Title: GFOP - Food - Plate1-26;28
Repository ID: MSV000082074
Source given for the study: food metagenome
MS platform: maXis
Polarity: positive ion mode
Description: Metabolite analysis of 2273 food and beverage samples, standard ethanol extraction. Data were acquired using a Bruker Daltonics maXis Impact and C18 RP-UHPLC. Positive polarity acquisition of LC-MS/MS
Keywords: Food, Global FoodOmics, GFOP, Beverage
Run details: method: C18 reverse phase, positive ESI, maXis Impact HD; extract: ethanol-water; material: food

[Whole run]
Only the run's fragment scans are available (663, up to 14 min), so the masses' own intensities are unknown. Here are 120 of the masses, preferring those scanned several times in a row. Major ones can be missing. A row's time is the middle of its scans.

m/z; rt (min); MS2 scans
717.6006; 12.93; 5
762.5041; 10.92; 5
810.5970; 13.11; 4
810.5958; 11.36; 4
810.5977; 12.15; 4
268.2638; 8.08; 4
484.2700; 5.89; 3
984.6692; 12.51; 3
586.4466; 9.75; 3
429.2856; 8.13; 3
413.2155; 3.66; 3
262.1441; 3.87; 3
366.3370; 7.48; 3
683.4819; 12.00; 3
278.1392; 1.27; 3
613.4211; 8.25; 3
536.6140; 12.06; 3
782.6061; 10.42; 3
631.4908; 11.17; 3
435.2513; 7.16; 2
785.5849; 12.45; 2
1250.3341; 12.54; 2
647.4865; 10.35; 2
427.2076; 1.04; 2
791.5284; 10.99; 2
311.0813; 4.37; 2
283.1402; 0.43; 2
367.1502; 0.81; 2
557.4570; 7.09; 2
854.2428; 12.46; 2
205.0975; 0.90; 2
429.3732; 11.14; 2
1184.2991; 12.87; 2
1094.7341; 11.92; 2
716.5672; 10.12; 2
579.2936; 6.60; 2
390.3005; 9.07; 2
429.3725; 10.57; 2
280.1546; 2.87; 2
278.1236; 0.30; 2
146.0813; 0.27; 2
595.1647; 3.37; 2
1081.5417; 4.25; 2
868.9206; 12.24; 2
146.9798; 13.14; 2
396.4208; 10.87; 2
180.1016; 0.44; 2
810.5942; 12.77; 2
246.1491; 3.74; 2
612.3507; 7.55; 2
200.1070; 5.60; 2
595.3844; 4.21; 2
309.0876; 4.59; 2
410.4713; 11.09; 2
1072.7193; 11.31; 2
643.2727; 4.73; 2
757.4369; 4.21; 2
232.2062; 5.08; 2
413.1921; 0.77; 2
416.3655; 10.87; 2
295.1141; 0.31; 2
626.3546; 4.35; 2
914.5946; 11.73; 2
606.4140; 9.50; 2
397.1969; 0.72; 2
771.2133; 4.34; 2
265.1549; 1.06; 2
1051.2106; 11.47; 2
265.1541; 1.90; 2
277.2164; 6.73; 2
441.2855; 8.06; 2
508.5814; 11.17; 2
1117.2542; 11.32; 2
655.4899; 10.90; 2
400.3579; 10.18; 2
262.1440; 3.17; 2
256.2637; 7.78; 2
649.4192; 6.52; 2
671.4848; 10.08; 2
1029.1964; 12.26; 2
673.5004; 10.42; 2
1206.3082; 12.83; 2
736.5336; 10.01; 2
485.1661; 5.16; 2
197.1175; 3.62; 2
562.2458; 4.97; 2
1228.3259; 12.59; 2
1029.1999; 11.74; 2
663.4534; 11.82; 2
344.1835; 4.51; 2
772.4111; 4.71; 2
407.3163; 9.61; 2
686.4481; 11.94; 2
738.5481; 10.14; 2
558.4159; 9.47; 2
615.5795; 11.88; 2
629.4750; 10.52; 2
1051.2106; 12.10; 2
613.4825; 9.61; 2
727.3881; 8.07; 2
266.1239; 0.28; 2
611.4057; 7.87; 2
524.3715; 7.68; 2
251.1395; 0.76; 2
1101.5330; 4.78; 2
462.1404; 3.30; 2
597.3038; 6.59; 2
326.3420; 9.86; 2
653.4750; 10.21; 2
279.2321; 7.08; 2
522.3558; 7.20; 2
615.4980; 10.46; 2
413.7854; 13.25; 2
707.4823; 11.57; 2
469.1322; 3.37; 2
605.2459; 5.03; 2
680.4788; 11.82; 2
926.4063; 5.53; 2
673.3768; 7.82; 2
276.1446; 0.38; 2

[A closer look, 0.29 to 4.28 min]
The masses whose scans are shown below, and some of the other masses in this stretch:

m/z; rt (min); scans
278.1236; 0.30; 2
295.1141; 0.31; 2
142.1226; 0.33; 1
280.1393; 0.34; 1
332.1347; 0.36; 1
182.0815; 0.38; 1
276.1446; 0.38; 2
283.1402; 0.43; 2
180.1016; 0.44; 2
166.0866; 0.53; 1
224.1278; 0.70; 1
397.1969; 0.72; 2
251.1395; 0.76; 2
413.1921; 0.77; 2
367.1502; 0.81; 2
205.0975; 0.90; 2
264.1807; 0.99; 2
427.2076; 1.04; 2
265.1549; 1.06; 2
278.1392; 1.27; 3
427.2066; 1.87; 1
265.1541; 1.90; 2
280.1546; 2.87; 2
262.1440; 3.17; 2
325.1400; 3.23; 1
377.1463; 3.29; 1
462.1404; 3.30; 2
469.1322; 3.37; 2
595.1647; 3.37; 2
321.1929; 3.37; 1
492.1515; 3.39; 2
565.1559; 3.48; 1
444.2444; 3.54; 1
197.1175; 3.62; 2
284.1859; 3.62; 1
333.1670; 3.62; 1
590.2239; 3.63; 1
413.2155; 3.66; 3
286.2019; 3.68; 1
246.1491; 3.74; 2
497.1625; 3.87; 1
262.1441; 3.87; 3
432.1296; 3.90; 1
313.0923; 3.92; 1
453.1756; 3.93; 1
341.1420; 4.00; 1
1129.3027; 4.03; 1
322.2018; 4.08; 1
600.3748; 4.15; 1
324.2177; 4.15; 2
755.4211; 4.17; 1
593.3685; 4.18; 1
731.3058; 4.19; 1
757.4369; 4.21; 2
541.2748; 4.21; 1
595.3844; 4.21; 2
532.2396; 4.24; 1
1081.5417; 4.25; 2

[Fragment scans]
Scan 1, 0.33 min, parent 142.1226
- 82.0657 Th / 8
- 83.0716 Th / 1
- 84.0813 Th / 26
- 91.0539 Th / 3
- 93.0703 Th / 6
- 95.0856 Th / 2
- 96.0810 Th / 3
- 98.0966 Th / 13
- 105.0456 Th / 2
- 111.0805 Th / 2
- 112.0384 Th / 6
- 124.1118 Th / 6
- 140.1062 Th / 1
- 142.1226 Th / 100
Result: Ion formula C8H16NO+; adduct and structure open. (p = 1.00).
Peaks:
  m/z 142.1226 precursor
  m/z 124.1118 C8H14N+ loss of H2O
  m/z 111.0805 C7H11O+ loss of CH5N
  m/z 98.0966 C6H12N+ loss of C2H4O
  m/z 96.0810 C6H10N+ loss of C2H6O
  m/z 95.0856 C7H11+ loss of CH5NO
  m/z 93.0703 C7H9+
  m/z 84.0813 C5H10N+ loss of C3H6O
  m/z 82.0657 C5H8N+ loss of C3H8O

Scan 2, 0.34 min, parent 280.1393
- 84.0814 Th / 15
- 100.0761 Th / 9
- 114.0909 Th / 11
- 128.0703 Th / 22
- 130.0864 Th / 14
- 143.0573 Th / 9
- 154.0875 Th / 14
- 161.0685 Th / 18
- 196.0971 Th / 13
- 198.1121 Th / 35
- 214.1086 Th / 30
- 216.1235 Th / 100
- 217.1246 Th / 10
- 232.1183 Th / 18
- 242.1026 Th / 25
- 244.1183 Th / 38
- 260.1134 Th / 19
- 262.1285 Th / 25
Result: Ion C11H22NO7+, likely [M+H]+ of C11H21NO7; structure open. (p = 0.95). Class: Carboxylic acids and derivatives.
Possible structures for C11H21NO7 [M+H]+ (probability):
  CC(C)C(NCC(=O)C(O)C(O)C(O)CO)C(=O)O (0.22)
  N-(1-Deoxy-1-fructosyl)valine, CC(C)C(NCC1(O)OC(CO)C(O)C1O)C(=O)O (0.20)
  N-(1-deoxy-fructopyranos-1-yl)-valine betaine, CC(C)C(NCC1(O)OCC(O)C(O)C1O)C(=O)O (0.19)
  CC(C)C(NC(C=O)C(O)C(O)C(O)CO)C(=O)O (0.08)
  something else (0.31)
Peaks:
  m/z 262.1285 C11H20NO6+ loss of H2O
  m/z 244.1183 C11H18NO5+ loss of 2 H2O
  m/z 232.1183 C10H18NO5+ loss of CH4O2
  m/z 216.1235 C10H18NO4+ loss of CH2O2 + H2O
  m/z 198.1121 C10H16NO3+
  m/z 196.0971 C10H14NO3+
  m/z 130.0864 C6H12NO2+ loss of C5H10O5
  m/z 128.0703 C6H10NO2+ loss of C5H12O5
  m/z 114.0909 C6H12NO+ loss of C5H10O6
  m/z 100.0761 C5H10NO+ loss of C6H12O6
  m/z 84.0814 C5H10N+ loss of C6H12O7

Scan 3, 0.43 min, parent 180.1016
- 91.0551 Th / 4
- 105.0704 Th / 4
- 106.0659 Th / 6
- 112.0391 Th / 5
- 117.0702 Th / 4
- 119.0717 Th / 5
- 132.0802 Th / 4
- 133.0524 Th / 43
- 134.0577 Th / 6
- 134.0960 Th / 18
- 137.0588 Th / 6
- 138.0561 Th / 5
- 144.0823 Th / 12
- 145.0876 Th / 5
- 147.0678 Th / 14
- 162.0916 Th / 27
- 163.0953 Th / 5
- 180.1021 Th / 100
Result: Ion C10H14NO2+, likely [M+H]+ of C10H13NO2; structure open. (p = 0.92).
Peaks:
  m/z 180.1021 precursor
  m/z 162.0916 C10H12NO+ loss of H2O
  m/z 147.0678 C9H9NO+•
  m/z 138.0561 C7H8NO2+ loss of C3H6
  m/z 134.0960 C9H12N+ loss of CH2O2
  m/z 133.0524 C8H7NO+•
  m/z 132.0802 C9H10N+ loss of CH4O2
  m/z 117.0702 C9H9+ loss of CH5NO2
  m/z 112.0391 C5H6NO2+ loss of C5H8
  m/z 106.0659 C7H8N+ loss of C3H6O2
  m/z 105.0704 C8H9+ loss of C2H5NO2
  m/z 91.0551 C7H7+ loss of C3H7NO2

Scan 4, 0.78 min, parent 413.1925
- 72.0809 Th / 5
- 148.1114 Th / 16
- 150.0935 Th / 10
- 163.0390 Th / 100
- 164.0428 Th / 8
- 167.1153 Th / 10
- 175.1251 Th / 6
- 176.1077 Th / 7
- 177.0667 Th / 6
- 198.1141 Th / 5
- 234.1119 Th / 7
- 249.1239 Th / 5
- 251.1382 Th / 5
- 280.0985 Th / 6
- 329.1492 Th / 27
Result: Ion C19H29N2O8+, likely [M+H]+ of C19H28N2O8; structure open. (p = 0.94). Class: Cinnamic acids and derivatives.
Possible structures for C19H28N2O8 [M+H]+ (probability):
  O=C(C=Cc1ccc(O)c(O)c1)NCCCCNCC(=O)C(O)C(O)C(O)CO (in silico) (0.18)
  something else (0.82)
Peaks:
  m/z 329.1492 C18H21N2O4+
  m/z 249.1239 C13H17N2O3+ loss of C6H12O5
  m/z 234.1119 C13H16NO3+ loss of C6H13NO5
  m/z 177.0667 C9H9N2O2+
  m/z 176.1077 C11H14NO+
  m/z 163.0390 C9H7O3+
  m/z 148.1114 C10H14N+
  m/z 72.0809 C4H10N+

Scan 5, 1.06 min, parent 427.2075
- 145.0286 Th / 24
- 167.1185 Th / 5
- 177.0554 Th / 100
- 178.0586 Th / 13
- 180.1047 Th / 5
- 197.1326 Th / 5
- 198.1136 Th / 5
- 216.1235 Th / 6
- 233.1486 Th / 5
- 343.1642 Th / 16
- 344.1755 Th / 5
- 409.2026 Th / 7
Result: Ion C20H31N2O8+, likely [M+H]+ of C20H30N2O8; structure open. (p = 0.93). Class: Cinnamic acids and derivatives.
Possible structures for C20H30N2O8 [M+H]+ (probability):
  COc1cc(C=CC(=O)NCCCCNCC(=O)C(O)C(O)C(O)CO)ccc1O (in silico) (0.21)
  something else (0.79)
Peaks:
  m/z 343.1642 C19H23N2O4+
  m/z 216.1235 C10H18NO4+
  m/z 198.1136 C10H16NO3+
  m/z 197.1326 C15H17+
  m/z 177.0554 C10H9O3+
  m/z 167.1185 C9H15N2O+
  m/z 145.0286 C9H5O2+

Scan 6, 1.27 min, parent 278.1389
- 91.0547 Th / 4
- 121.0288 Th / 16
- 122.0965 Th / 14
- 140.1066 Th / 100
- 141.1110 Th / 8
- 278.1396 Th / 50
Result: Ion formula C15H20NO4+; adduct and structure open. (p = 1.00). Class: Benzene and substituted derivatives.
Peaks:
  m/z 278.1396 precursor
  m/z 140.1066 C8H14NO+ loss of C7H6O3
  m/z 122.0965 C8H12N+ loss of C7H8O4
  m/z 121.0288 C7H5O2+ loss of C8H15NO2
  m/z 91.0547 C7H7+ loss of C8H13NO4

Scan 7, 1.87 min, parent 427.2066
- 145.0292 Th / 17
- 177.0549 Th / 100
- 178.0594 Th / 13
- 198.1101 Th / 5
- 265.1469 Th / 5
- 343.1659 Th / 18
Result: Ion C20H31N2O8+, likely [M+H]+ of C20H30N2O8; structure open. (p = 0.95).
Possible structures for C20H30N2O8 [M+H]+ (probability):
  COc1cc(C=CC(=O)NCCCCNCC(=O)C(O)C(O)C(O)CO)ccc1O (in silico) (0.21)
  something else (0.79)
Peaks:
  m/z 343.1659 C19H23N2O4+
  m/z 177.0549 C10H9O3+
  m/z 145.0292 C9H5O2+

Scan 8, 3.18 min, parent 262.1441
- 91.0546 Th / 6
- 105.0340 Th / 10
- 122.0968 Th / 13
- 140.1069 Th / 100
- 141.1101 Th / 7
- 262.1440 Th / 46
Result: Ion C15H20NO3+, likely [M+H]+ of C15H19NO3; structure open. (p = 1.00). Class: Benzene and substituted derivatives.
Possible structures for C15H19NO3 [M+H]+ (probability):
  CN1C2CC(O)CC1C(OC(=O)c1ccccc1)C2 (0.07)
  CN1C2CC(OC(=O)c3ccccc3)CC1C(O)C2 (0.06)
  Hydroxytropacocaine, CN1C2CCC1(O)CC(OC(=O)c1ccccc1)C2 (0.03)
  something else (0.84)
Peaks:
  m/z 262.1440 precursor
  m/z 140.1069 C8H14NO+ loss of C7H6O2
  m/z 122.0968 C8H12N+ loss of C7H8O3
  m/z 105.0340 C7H5O+ loss of C8H15NO2
  m/z 91.0546 C7H7+ loss of C8H13NO3

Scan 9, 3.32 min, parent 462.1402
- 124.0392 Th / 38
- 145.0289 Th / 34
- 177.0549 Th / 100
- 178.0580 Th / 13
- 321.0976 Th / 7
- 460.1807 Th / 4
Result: Ion C22H24NO10+, likely [M+H]+ of C22H23NO10; structure open. (p = 0.95). Class: Cinnamic acids and derivatives.
Possible structures for C22H23NO10 [M+H]+ (probability):
  COc1cc(C=CC(=O)OCC2OC(OC(=O)c3cccnc3)C(O)C(O)C2O)ccc1O (in silico) (0.10)
  COc1cc(C=CC(=O)OCC2OC([n+]3cccc(C(=O)[O-])c3)C(O)C(O)C2O)ccc1O (in silico) (0.06)
  something else (0.84)
Peaks:
  m/z 321.0976 C16H17O7+ loss of C6H7NO3
  m/z 177.0549 C10H9O3+
  m/z 145.0289 C9H5O2+
  m/z 124.0392 C6H6NO2+

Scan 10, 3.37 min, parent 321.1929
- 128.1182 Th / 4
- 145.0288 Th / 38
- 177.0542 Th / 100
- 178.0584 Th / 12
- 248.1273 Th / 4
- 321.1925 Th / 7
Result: Ion C16H25N4O3+, likely [M+H]+ of C16H24N4O3; structure open. (p = 0.98). Class: Cinnamic acids and derivatives.
Possible structures for C16H24N4O3 [M+H]+ (probability):
  CN=C(N)NCCCCNC(=O)C=Cc1ccc(O)c(OC)c1 (in silico) (0.20)
  something else (0.80)
Peaks:
  m/z 321.1925 precursor
  m/z 177.0542 C10H9O3+ loss of C6H16N4
  m/z 145.0288 C9H5O2+ loss of C7H20N4O
  m/z 128.1182 C6H14N3+ loss of C10H11NO3

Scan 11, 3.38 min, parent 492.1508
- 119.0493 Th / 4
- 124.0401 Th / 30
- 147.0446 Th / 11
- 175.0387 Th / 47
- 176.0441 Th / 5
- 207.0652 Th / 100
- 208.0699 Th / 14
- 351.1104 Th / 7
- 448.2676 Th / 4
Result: Ion C23H26NO11+, likely [M+H]+ of C23H25NO11; structure open. (p = 0.96). Class: Cinnamic acids and derivatives.
Possible structures for C23H25NO11 [M+H]+ (probability):
  COc1cc(C=CC(=O)OCC2OC(OC(=O)c3cccnc3)C(O)C(O)C2O)cc(OC)c1O (in silico) (0.21)
  something else (0.79)
Peaks:
  m/z 207.0652 C11H11O4+
  m/z 175.0387 C10H7O3+
  m/z 147.0446 C9H7O2+
  m/z 124.0401 C6H6NO2+
  m/z 119.0493 C8H7O+

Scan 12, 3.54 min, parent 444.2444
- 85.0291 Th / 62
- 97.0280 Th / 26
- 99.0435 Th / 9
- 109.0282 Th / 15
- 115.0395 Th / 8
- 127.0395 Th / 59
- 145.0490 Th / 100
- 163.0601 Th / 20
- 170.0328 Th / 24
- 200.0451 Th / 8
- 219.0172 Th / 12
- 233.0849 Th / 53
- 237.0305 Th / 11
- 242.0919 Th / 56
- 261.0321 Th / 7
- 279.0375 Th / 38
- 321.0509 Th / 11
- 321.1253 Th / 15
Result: Ion C18H38NO11+, likely [M+NH4]+ of C18H34O11; structure open. (p = 0.98).
Peaks:
  m/z 163.0601 C6H11O5+
  m/z 145.0490 C6H9O4+
  m/z 127.0395 C6H7O3+
  m/z 115.0395 C5H7O3+
  m/z 109.0282 C6H5O2+
  m/z 99.0435 C5H7O2+
  m/z 97.0280 C5H5O2+
  m/z 85.0291 C4H5O2+

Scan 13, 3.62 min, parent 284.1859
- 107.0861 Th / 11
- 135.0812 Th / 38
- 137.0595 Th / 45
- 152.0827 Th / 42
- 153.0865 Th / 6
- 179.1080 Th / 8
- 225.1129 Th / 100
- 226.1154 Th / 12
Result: Ion formula C15H26NO4+; adduct and structure open. (p = 1.00).
Peaks:
  m/z 225.1129 C12H17O4+ loss of C3H9N
  m/z 152.0827 C9H12O2+•
  m/z 137.0595 C8H9O2+ loss of C7H17NO2
  m/z 135.0812 C9H11O+ loss of C6H15NO3
  m/z 107.0861 C8H11+ loss of C7H15NO4

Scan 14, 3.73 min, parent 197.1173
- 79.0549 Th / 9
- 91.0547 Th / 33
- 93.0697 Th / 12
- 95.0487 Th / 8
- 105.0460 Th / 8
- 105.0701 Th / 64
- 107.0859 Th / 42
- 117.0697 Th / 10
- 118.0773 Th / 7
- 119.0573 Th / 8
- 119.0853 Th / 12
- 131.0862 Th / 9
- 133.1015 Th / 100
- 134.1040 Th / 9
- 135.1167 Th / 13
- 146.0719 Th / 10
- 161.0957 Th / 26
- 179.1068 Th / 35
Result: Neutral formula C11H16O3 ([M+H]+); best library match Loliolide, SMILES O1C(=O)C=C2C(C)(C)CC(O)CC12C.
Peaks:
  m/z 179.1068 C11H15O2+ loss of H2O
  m/z 161.0957 C11H13O+ loss of 2 H2O
  m/z 146.0719 C10H10O+•
  m/z 135.1167 C10H15+ loss of CH2O3
  m/z 133.1015 C10H13+ loss of CH2O2 + H2O
  m/z 131.0862 C10H11+
  m/z 119.0853 C9H11+ loss of C2H6O3
  m/z 117.0697 C9H9+
  m/z 107.0859 C8H11+ loss of C3H6O3
  m/z 105.0701 C8H9+ loss of C3H8O3
  m/z 95.0487 C6H7O+ loss of C5H10O2
  m/z 93.0697 C7H9+ loss of C4H8O3
  m/z 91.0547 C7H7+ loss of C4H10O3
  m/z 79.0549 C6H7+ loss of C5H10O3

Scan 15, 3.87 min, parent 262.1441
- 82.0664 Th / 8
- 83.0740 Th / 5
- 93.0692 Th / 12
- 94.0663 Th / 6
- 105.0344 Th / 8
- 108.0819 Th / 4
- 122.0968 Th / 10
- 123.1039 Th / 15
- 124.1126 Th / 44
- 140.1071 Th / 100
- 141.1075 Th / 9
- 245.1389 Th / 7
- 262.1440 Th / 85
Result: Ion C15H20NO3+, likely [M+H]+ of C15H19NO3; structure open. (p = 0.90). Class: Benzene and substituted derivatives.
Possible structures for C15H19NO3 [M+H]+ (probability):
  CN1C2CC(O)CC1C(OC(=O)c1ccccc1)C2 (0.04)
  CN1C2CC(OC(=O)c3ccccc3)CC1C(O)C2 (0.04)
  Hydroxytropacocaine, CN1C2CCC1(O)CC(OC(=O)c1ccccc1)C2 (0.03)
  something else (0.89)
Peaks:
  m/z 262.1440 precursor
  m/z 140.1071 C8H14NO+ loss of C7H6O2
  m/z 124.1126 C8H14N+ loss of C7H6O3
  m/z 122.0968 C8H12N+ loss of C7H8O3
  m/z 105.0344 C7H5O+ loss of C8H15NO2
  m/z 93.0692 C7H9+ loss of C8H11NO3

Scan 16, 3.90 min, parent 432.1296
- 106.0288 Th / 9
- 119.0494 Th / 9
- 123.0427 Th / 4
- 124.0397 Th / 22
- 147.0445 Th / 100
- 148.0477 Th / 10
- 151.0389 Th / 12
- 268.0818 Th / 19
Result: Ion C21H22NO9+, likely [M+H]+ of C21H21NO9; structure open. (p = 0.92).
Possible structures for C21H21NO9 [M+H]+ (probability):
  O=C(C=Cc1ccc(O)cc1)OC1OC(COC(=O)c2cccnc2)C(O)C(O)C1O (in silico) (0.15)
  O=C(C=Cc1ccc(O)cc1)OCC1OC(OC(=O)c2cccnc2)C(O)C(O)C1O (in silico) (0.04)
  something else (0.81)
Peaks:
  m/z 268.0818 C12H14NO6+ loss of C9H8O3
  m/z 151.0389 C8H7O3+
  m/z 147.0445 C9H7O2+
  m/z 124.0397 C6H6NO2+
  m/z 119.0494 C8H7O+
  m/z 106.0288 C6H4NO+

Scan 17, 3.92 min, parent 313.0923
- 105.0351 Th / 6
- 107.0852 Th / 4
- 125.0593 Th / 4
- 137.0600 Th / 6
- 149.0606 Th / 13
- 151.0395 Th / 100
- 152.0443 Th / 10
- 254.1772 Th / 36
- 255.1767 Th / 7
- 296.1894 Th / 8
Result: Ion formula C14H17O8+; adduct and structure open. (p = 0.99).
Peaks:
  m/z 151.0395 C8H7O3+ loss of C6H10O5
  m/z 149.0606 C9H9O2+ loss of C5H8O6
  m/z 137.0600 C8H9O2+ loss of C6H8O6
  m/z 125.0593 C7H9O2+ loss of C7H8O6
  m/z 107.0852 C8H11+

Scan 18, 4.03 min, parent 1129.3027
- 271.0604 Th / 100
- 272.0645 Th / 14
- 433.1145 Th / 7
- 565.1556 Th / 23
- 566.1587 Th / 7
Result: Ion formula C52H57O28+; adduct and structure open. (p = 0.99).
Possible structures for C26H28O14 [2M+H]+ (probability):
  Apiin, O=c1cc(-c2ccc(O)cc2)oc2cc(OC3OC(CO)C(O)C(O)C3OC3OCC(O)(CO)C3O)cc(O)c12 (0.17)
  something else (0.83)
Peaks:
  m/z 433.1145 C21H21O10+
  m/z 271.0604 C15H11O5+

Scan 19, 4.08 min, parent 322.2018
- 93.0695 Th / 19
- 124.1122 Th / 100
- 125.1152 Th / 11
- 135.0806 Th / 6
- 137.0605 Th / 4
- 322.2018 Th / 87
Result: Ion C18H28NO4+, likely [M+H]+ of C18H27NO4; structure open. (p = 0.98).
Peaks:
  m/z 322.2018 precursor
  m/z 137.0605 C8H9O2+ loss of C10H19NO2
  m/z 135.0806 C9H11O+ loss of C9H17NO3
  m/z 124.1122 C8H14N+ loss of C10H14O4
  m/z 93.0695 C7H9+

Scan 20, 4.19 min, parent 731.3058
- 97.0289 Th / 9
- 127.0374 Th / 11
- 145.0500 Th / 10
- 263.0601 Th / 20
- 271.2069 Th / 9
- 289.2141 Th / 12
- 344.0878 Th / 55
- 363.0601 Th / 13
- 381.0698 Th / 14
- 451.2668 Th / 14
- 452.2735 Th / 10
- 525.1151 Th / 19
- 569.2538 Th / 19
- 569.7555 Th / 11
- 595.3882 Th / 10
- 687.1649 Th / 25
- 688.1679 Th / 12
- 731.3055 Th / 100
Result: Mass differences fit C6H10O5 to 569.2538. Small ions: 97.0289 C5H5O2+.

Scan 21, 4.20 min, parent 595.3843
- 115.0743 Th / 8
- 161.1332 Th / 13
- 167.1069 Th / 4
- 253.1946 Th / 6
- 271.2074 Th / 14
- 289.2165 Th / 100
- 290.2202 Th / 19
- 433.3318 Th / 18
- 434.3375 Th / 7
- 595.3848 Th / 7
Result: Ion C33H55O9+, likely [M+H]+ of C33H54O9; structure open. (p = 0.93). Class: Steroids and steroid derivatives.
Peaks:
  m/z 595.3848 precursor
  m/z 433.3318 C27H45O4+ loss of C6H10O5
  m/z 289.2165 C19H29O2+
  m/z 253.1946 C19H25+
  m/z 167.1069 C10H15O2+
  m/z 161.1332 C12H17+

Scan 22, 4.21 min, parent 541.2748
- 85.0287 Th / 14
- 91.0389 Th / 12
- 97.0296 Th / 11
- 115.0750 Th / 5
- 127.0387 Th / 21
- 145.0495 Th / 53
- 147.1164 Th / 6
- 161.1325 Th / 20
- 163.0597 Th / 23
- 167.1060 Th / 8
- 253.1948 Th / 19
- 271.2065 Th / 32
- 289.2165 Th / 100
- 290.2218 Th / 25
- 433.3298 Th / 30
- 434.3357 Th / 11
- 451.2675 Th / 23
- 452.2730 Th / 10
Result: Small ions: 161.1325 C12H17+, 147.1164 C11H15+, 91.0389 C3H7O3+, 85.0287 C4H5O2+.

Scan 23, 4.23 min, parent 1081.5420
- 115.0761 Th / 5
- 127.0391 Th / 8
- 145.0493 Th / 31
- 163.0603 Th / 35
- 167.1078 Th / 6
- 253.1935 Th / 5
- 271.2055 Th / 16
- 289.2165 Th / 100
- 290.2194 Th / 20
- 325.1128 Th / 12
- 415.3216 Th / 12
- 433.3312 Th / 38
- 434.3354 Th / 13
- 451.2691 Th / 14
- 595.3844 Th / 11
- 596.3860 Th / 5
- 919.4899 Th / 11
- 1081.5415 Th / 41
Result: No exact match. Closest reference: Tomatoside A, CC(CCC1(O)OC2CC3C4CCC5CC(OC6OC(CO)C(OC7OC(CO)C(O)C(O)C7OC7OC(CO)C(O)C(O)C7O)C(O)C6O)CCC5(C)C4CCC3(C)C2C1C)COC1OC(CO)C(O)C(O)C1O ([M+H-H2O]+ 1065.5476), shifted by +15.9949 (+O). 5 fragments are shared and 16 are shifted. That gives C51H85O24+. Likely change: an extra oxygen (hydroxylated or oxidized form). The link is tentative.
Peaks:
  m/z 1081.5415 precursor
  m/z 595.3844 C33H55O9+
  m/z 451.2691 C25H39O7+
  m/z 433.3312 C27H45O4+
  m/z 325.1128 C12H21O10+
  m/z 289.2165 C19H29O2+
  m/z 271.2055 C19H27O+
  m/z 167.1078 C10H15O2+
  m/z 163.0603 C6H11O5+
  m/z 145.0493 C6H9O4+
  m/z 115.0761 C6H11O2+

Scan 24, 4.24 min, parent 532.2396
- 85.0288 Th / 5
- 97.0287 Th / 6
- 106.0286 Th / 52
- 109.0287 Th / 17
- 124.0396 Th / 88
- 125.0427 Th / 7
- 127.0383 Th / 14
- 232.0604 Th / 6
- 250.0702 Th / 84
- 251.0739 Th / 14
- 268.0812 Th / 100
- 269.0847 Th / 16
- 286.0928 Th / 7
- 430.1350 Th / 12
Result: Ion C24H38NO12+, likely [M+H]+ of C24H37NO12; structure open. (p = 0.84). Class: Pyridines and derivatives.
Peaks:
  m/z 430.1350 C18H24NO11+ loss of C6H14O
  m/z 286.0928 C12H16NO7+
  m/z 268.0812 C12H14NO6+
  m/z 250.0702 C12H12NO5+
  m/z 232.0604 C12H10NO4+
  m/z 127.0383 C6H7O3+
  m/z 124.0396 C6H6NO2+
  m/z 109.0287 C6H5O2+
  m/z 106.0286 C6H4NO+
  m/z 97.0287 C5H5O2+
  m/z 85.0288 C4H5O2+

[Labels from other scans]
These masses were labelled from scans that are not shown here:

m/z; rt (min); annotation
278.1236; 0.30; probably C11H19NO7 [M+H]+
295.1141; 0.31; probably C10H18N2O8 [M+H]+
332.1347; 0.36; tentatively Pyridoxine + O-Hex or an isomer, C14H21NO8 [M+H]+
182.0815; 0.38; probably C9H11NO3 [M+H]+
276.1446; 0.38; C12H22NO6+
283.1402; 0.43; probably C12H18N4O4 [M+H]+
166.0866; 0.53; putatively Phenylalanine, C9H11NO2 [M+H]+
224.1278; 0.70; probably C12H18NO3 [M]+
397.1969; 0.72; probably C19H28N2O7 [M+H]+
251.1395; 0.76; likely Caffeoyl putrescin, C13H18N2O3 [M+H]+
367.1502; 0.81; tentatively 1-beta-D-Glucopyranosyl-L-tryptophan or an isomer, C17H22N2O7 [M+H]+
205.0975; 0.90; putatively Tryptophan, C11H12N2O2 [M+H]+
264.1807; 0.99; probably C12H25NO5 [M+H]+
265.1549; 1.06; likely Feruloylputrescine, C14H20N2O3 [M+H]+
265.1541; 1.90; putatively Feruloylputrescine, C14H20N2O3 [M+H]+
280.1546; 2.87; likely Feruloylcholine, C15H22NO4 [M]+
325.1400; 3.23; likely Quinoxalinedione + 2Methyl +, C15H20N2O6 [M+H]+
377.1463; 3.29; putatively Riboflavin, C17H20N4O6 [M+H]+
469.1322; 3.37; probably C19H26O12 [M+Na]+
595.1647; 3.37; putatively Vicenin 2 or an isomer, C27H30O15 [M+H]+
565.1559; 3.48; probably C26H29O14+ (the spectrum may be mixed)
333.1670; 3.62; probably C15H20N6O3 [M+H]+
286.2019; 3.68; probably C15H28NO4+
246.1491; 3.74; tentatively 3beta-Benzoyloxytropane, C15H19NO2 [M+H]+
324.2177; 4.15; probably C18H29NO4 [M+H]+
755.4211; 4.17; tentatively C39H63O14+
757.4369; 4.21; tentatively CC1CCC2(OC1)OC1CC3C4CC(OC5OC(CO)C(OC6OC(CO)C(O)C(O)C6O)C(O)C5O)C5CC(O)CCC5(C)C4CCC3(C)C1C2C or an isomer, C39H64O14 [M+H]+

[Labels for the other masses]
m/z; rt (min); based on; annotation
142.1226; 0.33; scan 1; C8H16NO+
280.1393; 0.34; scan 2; probably C11H21NO7 [M+H]+
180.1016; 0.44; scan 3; probably C10H13NO2 [M+H]+
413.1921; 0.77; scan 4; probably C19H28N2O8 [M+H]+
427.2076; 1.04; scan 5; probably C20H30N2O8 [M+H]+
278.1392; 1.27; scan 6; C15H20NO4+
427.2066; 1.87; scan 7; probably C20H30N2O8 [M+H]+
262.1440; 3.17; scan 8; probably C15H19NO3 [M+H]+
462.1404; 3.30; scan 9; probably C22H23NO10 [M+H]+
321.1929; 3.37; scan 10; probably C16H24N4O3 [M+H]+
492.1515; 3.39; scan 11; probably C23H25NO11 [M+H]+
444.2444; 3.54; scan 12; probably C18H34O11 [M+NH4]+
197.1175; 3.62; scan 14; putatively Loliolide, C11H16O3 [M+H]+
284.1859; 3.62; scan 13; C15H26NO4+
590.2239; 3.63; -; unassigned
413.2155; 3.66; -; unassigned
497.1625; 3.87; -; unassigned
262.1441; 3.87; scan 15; probably C15H19NO3 [M+H]+
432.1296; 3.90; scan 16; probably C21H21NO9 [M+H]+
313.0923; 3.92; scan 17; C14H17O8+
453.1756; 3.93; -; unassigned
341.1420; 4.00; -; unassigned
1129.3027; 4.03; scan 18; C52H57O28+
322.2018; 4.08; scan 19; probably C18H27NO4 [M+H]+
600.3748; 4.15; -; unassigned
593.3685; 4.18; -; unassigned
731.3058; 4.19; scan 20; unassigned
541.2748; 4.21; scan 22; unassigned
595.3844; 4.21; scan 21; probably C33H54O9 [M+H]+
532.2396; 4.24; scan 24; probably C24H37NO12 [M+H]+
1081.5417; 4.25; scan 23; C51H85O24+